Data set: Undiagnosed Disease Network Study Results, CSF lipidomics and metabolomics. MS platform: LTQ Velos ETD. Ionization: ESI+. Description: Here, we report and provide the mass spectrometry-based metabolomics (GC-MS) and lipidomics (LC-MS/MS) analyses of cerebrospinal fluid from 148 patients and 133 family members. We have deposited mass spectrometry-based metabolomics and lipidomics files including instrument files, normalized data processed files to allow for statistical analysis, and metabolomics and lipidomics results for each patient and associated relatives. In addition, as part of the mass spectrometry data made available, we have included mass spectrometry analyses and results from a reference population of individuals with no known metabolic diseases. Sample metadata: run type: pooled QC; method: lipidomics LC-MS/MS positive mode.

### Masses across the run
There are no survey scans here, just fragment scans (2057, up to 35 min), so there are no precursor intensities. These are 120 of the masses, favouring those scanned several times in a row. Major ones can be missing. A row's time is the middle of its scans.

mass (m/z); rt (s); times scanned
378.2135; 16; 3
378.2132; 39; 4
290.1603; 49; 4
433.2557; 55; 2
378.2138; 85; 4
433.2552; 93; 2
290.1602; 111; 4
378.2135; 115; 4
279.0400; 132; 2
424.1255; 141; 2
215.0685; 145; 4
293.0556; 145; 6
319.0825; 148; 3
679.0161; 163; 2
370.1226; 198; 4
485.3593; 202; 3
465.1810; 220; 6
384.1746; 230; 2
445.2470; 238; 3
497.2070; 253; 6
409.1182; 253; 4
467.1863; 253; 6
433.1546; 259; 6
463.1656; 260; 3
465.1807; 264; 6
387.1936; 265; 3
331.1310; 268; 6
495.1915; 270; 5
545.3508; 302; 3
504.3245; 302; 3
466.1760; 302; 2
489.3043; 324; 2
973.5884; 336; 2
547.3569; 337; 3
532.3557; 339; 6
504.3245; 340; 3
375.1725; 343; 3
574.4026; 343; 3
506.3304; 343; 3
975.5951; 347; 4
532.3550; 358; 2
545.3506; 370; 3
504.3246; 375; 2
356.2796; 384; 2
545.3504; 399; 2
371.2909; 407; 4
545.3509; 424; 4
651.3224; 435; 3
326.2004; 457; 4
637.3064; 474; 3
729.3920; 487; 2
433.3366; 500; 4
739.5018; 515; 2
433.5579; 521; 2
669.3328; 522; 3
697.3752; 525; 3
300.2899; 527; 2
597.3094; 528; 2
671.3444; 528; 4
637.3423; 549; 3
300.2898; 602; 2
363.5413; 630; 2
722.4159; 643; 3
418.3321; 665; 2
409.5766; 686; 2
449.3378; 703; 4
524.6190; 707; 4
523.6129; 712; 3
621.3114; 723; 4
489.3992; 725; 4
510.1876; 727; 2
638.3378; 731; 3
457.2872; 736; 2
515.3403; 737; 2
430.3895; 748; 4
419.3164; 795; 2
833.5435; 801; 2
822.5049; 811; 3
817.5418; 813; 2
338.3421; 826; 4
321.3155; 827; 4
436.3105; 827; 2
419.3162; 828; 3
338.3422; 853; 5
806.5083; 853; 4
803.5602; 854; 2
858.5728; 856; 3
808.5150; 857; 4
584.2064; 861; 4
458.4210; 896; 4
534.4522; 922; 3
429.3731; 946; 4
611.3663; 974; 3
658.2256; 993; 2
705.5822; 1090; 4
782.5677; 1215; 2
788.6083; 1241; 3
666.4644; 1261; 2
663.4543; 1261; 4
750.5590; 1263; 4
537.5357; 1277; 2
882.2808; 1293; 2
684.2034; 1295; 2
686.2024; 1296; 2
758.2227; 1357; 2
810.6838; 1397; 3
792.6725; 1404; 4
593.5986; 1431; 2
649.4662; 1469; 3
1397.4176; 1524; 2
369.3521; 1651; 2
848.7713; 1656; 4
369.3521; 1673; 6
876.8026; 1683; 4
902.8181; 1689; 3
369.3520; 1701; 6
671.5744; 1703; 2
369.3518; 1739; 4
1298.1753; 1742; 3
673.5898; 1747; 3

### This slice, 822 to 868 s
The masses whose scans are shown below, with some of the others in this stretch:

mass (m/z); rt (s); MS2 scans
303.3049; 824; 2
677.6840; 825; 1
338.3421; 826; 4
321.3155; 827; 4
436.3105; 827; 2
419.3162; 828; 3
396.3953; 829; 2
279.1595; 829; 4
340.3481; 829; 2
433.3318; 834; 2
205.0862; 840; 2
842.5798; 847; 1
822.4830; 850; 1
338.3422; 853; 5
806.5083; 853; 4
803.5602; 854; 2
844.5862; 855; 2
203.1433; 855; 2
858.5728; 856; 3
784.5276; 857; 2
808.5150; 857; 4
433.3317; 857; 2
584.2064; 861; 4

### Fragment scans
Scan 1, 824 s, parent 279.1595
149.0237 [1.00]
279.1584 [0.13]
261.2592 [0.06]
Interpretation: [M+H]+ of C16H22O4; a weak lead is Dibutyl phthalate, CCCCOC(=O)c1ccccc1C(=O)OCCCC or something close to it. Class: Benzene and substituted derivatives.
Assigned peaks: 149.0237: C8H5O3+; 279.1584: C16H23O4+ precursor

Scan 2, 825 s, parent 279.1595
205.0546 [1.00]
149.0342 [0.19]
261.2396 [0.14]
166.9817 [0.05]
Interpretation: Tentative composition C16H23O4+. Much of the strong signal is not assigned to this ion.

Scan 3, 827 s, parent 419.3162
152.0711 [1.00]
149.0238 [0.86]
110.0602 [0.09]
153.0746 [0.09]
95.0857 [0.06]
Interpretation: Tentative composition C26H43O4+.

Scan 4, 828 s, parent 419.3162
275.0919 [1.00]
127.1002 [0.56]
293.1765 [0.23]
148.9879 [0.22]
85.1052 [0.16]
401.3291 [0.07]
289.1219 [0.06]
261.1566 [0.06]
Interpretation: Tentative composition C26H43O4+. A better scan would help confirm this. Much of the strong signal is not assigned to this ion.

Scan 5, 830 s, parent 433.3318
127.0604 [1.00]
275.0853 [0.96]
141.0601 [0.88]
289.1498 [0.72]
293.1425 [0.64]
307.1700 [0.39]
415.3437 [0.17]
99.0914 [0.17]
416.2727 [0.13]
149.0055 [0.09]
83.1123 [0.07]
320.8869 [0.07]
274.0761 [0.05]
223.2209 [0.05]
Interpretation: Tentative composition C27H45O4+. A better scan would help confirm this. Much of the strong signal is not assigned to this ion.

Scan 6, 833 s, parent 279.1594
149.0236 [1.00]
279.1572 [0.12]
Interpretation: Ion C16H23O4+, likely [M+H]+ of C16H22O4; structure open. Class: Benzene and substituted derivatives. A better scan would help confirm this.
Structure candidates for C16H22O4 [M+H]+, most likely first: Dibutyl phthalate, CCCCOC(=O)c1ccccc1C(=O)OCCCC (0.47); Octyl hydrogen phthalate, CCCCCCCCOC(=O)c1ccccc1C(=O)O (0.04); Diisobutyl phthalate, CC(C)COC(=O)c1ccccc1C(=O)OCC(C)C (0.04); none of these (0.45)
Assigned peaks: 149.0236: C8H5O3+; 279.1572: C16H23O4+ precursor

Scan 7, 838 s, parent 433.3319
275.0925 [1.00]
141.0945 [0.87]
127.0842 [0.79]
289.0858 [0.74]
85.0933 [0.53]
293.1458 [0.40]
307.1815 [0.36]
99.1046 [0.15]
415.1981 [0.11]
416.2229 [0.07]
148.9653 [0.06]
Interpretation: Tentative composition C27H45O4+. A better scan would help confirm this. Much of the strong signal is not assigned to this ion.

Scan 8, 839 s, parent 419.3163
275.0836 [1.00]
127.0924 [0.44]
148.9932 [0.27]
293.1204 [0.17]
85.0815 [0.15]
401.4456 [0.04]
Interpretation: Tentative composition C26H43O4+. A better scan would help confirm this. Much of the strong signal is not assigned to this ion.

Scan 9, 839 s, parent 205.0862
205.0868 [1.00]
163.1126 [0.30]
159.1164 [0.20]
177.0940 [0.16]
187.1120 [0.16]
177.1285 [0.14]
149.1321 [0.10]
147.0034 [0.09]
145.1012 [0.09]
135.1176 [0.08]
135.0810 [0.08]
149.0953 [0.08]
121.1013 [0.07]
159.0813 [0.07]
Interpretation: Ion formula C12H13O3+; adduct and structure open. A better scan would help confirm this.

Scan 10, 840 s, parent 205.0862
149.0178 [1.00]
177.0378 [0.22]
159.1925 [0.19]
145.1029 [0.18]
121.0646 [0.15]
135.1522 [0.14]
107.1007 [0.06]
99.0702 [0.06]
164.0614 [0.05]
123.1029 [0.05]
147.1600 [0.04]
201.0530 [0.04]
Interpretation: Tentative composition C12H13O3+. Much of the strong signal is not assigned to this ion.

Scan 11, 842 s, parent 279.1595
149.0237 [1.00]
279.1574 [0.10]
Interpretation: Ion C16H23O4+, likely [M+H]+ of C16H22O4; structure open. Class: Benzene and substituted derivatives.
Assigned peaks: 149.0237: C8H5O3+; 279.1574: C16H23O4+ precursor

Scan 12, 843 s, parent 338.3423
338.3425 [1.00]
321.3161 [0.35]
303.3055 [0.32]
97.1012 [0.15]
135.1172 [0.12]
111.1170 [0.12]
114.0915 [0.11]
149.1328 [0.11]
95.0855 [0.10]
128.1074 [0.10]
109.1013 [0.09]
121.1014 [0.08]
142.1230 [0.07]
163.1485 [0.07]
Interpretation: Lipid FA 22:1 amide (C22H43NO, [M+H]+), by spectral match. The chain is known only by its carbons and double bonds. Belongs to fatty acid amide.
Assigned peaks: 97.1012: C7H13+; 109.1013: C8H13+; 111.1170: C8H15+; 114.0915: C6H12NO+; 121.1014: C9H13+; 128.1074: C7H14NO+; 135.1172: C10H15+; 142.1230: C8H16NO+; 149.1328: C11H17+; 163.1485: C12H19+; 303.3055: C22H39+ (H2O + NH3 lost); 321.3161: C22H41O+ (NH3 lost); 338.3425: C22H44NO+ precursor

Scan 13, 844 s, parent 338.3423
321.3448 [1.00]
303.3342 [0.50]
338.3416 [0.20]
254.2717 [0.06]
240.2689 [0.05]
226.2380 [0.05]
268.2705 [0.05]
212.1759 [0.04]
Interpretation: Tentative composition C22H44NO+. A better scan would help confirm this. Much of the strong signal is not assigned to this ion.

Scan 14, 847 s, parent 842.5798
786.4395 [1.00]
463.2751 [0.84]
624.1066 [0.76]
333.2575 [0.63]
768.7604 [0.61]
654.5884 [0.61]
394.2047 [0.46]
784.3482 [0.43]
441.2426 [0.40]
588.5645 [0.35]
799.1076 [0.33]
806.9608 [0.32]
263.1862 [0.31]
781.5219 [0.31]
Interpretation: Tentative composition C50H76N5O6+. Another ion of the same compound would help confirm this.

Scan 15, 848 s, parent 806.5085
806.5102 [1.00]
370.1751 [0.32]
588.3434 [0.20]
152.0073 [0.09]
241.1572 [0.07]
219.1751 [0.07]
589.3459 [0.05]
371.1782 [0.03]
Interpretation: [M+Na]+ of C48H69N3O6; a weak lead is CC(C)Cc1cc(Cn2c(=O)n(Cc3cc(CC(C)C)c(O)c(C(C)(C)C)c3)c(=O)n(Cc3cc(CC(C)C)c(O)c(C(C)(C)C)c3)c2=O)cc(C(C)(C)C)c1O or something close to it. Class: Benzene and substituted derivatives.
Assigned peaks: 152.0073: C3H3N3NaO3+; 219.1751: C15H23O+; 241.1572: C15H22NaO+; 370.1751: C18H25N3NaO4+; 806.5102: C48H69N3NaO6+ precursor

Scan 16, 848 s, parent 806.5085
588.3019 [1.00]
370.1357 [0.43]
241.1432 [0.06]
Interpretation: Tentative composition C48H69N3NaO6+. A better scan would help confirm this.

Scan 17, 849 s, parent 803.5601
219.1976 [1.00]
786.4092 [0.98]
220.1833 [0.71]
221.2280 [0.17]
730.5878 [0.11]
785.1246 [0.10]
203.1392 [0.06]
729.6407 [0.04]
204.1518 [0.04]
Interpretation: Tentative composition C48H73N4O6+. The selected precursor is its M+2 isotope peak.

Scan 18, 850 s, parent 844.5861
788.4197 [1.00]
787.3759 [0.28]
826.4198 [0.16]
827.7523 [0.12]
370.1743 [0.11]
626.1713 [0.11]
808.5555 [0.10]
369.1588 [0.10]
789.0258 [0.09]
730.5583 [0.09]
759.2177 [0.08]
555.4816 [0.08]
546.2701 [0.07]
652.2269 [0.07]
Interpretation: Tentative composition C49H83NO8P+. Much of the strong signal is not assigned to this ion.

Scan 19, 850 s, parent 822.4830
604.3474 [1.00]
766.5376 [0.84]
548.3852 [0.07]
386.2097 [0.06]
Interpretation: Appears at about the same time as scan 15, and together they fit one molecule, C48H69N3O6, as [M+Na]+ there and [M+K]+ here. So this ion is probably C48H69KN3O6+.

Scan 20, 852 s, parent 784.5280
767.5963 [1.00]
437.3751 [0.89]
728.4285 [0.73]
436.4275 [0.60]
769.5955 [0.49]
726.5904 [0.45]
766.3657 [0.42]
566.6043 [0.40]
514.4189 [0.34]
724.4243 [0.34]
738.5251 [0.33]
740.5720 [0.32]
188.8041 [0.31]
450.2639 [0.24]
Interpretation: Elutes with scan 15, and together they fit one molecule, C48H69N3O6, as [M+Na]+ there and [M+H]+ here. The ion is then C48H70N3O6+.

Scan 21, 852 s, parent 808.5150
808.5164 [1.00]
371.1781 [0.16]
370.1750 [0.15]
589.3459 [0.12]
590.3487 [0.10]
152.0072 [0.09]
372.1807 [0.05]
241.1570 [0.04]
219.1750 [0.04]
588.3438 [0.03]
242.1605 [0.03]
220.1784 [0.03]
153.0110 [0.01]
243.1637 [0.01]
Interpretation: Tentative composition C48H69N3NaO6+. The selected precursor is its M+2 isotope peak.

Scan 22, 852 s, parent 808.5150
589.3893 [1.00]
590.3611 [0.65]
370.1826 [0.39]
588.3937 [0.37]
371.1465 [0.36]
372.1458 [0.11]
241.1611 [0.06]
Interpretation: Tentative composition C48H69N3NaO6+. The selected precursor is its M+2 isotope peak.

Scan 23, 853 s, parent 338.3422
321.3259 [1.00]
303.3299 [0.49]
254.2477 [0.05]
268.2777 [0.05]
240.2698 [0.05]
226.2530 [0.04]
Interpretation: Tentative composition C22H44NO+. A better scan would help confirm this. Much of the strong signal is not assigned to this ion.

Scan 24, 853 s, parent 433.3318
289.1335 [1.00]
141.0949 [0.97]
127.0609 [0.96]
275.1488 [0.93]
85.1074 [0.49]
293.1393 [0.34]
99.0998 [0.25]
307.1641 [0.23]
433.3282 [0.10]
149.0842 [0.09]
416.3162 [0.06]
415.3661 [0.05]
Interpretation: Tentative composition C27H45O4+. A better scan would help confirm this. Much of the strong signal is not assigned to this ion.

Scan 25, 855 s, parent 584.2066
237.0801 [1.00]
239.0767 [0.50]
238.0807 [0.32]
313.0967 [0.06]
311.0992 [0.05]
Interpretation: Tentative formulas, best first: C29H34N3O8S+, score 0.20.

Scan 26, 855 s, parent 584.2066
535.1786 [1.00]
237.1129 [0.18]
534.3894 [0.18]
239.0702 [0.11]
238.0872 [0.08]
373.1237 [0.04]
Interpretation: Tentative formulas, best first: C29H34N3O8S+, score 0.17.

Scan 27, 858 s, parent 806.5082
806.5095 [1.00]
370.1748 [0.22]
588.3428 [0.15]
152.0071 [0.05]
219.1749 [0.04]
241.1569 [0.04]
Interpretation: [M+Na]+ of C48H69N3O6; a weak lead is CC(C)Cc1cc(Cn2c(=O)n(Cc3cc(CC(C)C)c(O)c(C(C)(C)C)c3)c(=O)n(Cc3cc(CC(C)C)c(O)c(C(C)(C)C)c3)c2=O)cc(C(C)(C)C)c1O or something close to it. Class: Benzene and substituted derivatives.
Assigned peaks: 152.0071: C3H3N3NaO3+; 219.1749: C15H23O+; 241.1569: C15H22NaO+; 370.1748: C18H25N3NaO4+; 806.5095: C48H69N3NaO6+ precursor

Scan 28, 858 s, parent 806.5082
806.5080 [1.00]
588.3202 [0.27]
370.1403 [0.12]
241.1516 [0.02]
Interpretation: Ion C48H69N3NaO6+, likely [M+Na]+ of C48H69N3O6; structure open. Class: Benzene and substituted derivatives. A better scan would help confirm this.
Assigned peaks: 370.1403: C19H20N3O5+; 588.3202: C36H43N3NaO3+; 806.5080: C48H69N3NaO6+ precursor

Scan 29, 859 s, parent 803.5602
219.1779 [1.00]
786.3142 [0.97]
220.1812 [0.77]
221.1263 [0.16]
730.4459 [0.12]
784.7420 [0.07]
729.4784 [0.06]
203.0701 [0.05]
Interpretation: Tentative composition C48H73N4O6+. The selected precursor is its M+2 isotope peak.

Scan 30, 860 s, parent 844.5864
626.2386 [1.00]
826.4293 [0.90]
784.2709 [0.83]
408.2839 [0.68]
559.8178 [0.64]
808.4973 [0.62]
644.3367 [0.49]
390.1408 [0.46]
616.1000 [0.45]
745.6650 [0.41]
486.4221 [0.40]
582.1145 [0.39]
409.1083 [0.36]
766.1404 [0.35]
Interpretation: Tentative composition C49H83NO8P+. A better scan would help confirm this.

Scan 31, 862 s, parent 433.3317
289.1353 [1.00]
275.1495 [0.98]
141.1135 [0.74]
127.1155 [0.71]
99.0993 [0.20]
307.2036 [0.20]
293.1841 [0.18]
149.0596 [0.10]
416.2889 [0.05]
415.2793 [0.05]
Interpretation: Tentative composition C27H45O4+. A better scan would help confirm this. Much of the strong signal is not assigned to this ion.

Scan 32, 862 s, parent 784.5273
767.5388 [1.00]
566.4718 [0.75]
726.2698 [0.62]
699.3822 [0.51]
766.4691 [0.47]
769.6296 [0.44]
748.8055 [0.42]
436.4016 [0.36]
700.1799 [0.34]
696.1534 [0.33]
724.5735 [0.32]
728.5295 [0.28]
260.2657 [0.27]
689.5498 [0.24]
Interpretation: This mass peaks at the same time as that of scan 15, and together they fit one molecule, C48H69N3O6, as [M+Na]+ there and [M+H]+ here. So this ion is probably C48H70N3O6+.

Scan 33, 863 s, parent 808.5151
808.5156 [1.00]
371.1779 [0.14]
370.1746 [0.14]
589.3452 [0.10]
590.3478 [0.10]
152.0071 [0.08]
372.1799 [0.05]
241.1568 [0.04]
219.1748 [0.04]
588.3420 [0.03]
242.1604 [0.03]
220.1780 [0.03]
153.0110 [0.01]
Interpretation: Tentative composition C48H69N3NaO6+. The selected precursor is its M+2 isotope peak.

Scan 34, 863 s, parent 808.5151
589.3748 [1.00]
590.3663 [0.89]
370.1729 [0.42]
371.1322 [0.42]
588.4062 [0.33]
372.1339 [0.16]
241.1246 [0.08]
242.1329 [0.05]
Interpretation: Tentative composition C48H69N3NaO6+. The selected precursor is its M+2 isotope peak.

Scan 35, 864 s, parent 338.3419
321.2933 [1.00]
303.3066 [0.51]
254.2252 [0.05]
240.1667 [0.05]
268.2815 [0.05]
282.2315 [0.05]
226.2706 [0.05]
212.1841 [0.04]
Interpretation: Ion formula C22H44NO+; adduct and structure open. A better scan would help confirm this.

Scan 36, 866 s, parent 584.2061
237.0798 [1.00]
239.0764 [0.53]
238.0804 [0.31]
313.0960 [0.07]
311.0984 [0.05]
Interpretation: Tentative formulas, best first: C29H34N3O8S+, score 0.08.

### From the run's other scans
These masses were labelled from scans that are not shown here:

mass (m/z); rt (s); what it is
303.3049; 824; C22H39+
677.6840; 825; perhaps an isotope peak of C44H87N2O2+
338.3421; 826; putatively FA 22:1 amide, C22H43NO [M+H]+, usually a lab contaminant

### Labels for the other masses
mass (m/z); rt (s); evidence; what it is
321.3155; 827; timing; probably [M+H-NH3]+ of the molecule that gives 338.3421 (putatively FA 22:1 amide), usually a lab contaminant
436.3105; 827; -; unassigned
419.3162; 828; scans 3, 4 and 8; tentatively C26H43O4+
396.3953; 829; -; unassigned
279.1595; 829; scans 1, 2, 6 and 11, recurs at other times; tentatively Dibutyl phthalate or an isomer, C16H22O4 [M+H]+, usually a lab contaminant (perhaps background, or a peak's tail)
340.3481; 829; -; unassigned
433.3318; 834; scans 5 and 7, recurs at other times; tentatively C27H45O4+ (the spectrum may be mixed) (perhaps background, or a peak's tail)
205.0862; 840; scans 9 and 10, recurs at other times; probably C12H13O3+ (perhaps background, or a peak's tail)
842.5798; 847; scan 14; tentatively C50H76N5O6+
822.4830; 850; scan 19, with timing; probably [M+K]+ of the molecule that gives 806.5083 (C48H69N3O6), usually a lab contaminant
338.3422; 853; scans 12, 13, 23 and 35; putatively FA 22:1 amide, C22H43NO [M+H]+, usually a lab contaminant
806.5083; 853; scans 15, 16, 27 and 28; tentatively CC(C)Cc1cc(Cn2c(=O)n(Cc3cc(CC(C)C)c(O)c(C(C)(C)C)c3)c(=O)n(Cc3cc(CC(C)C)c(O)c(C(C)(C)C)c3)c2=O)cc(C(C)(C)C)c1O or an isomer, C48H69N3O6 [M+Na]+, usually a lab contaminant
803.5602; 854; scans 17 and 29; perhaps an isotope peak of C48H73N4O6+
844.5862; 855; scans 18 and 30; tentatively C49H83NO8P+ (the spectrum may be mixed)
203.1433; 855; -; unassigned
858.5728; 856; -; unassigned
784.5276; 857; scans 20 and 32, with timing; probably [M+H]+ of the molecule that gives 806.5083 (C48H69N3O6), usually a lab contaminant
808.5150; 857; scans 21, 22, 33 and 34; perhaps an isotope peak of C48H69N3NaO6+
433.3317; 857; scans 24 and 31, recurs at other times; tentatively C27H45O4+ (the spectrum may be mixed) (perhaps background, or a peak's tail)
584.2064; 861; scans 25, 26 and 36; unassigned

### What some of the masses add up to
- At 826 s, 2 masses probably come from one molecule, putatively FA 22:1 amide (C22H43NO), usually a lab contaminant: 338.3421 [M+H]+ and 321.3155 [M+H-NH3]+.
- At 853 s, 3 masses probably come from one molecule, tentatively CC(C)Cc1cc(Cn2c(=O)n(Cc3cc(CC(C)C)c(O)c(C(C)(C)C)c3)c(=O)n(Cc3cc(CC(C)C)c(O)c(C(C)(C)C)c3)c2=O)cc(C(C)(C)C)c1O or an isomer (C48H69N3O6), usually a lab contaminant: 806.5083 [M+Na]+, 784.5276 [M+H]+ and 822.4830 [M+K]+.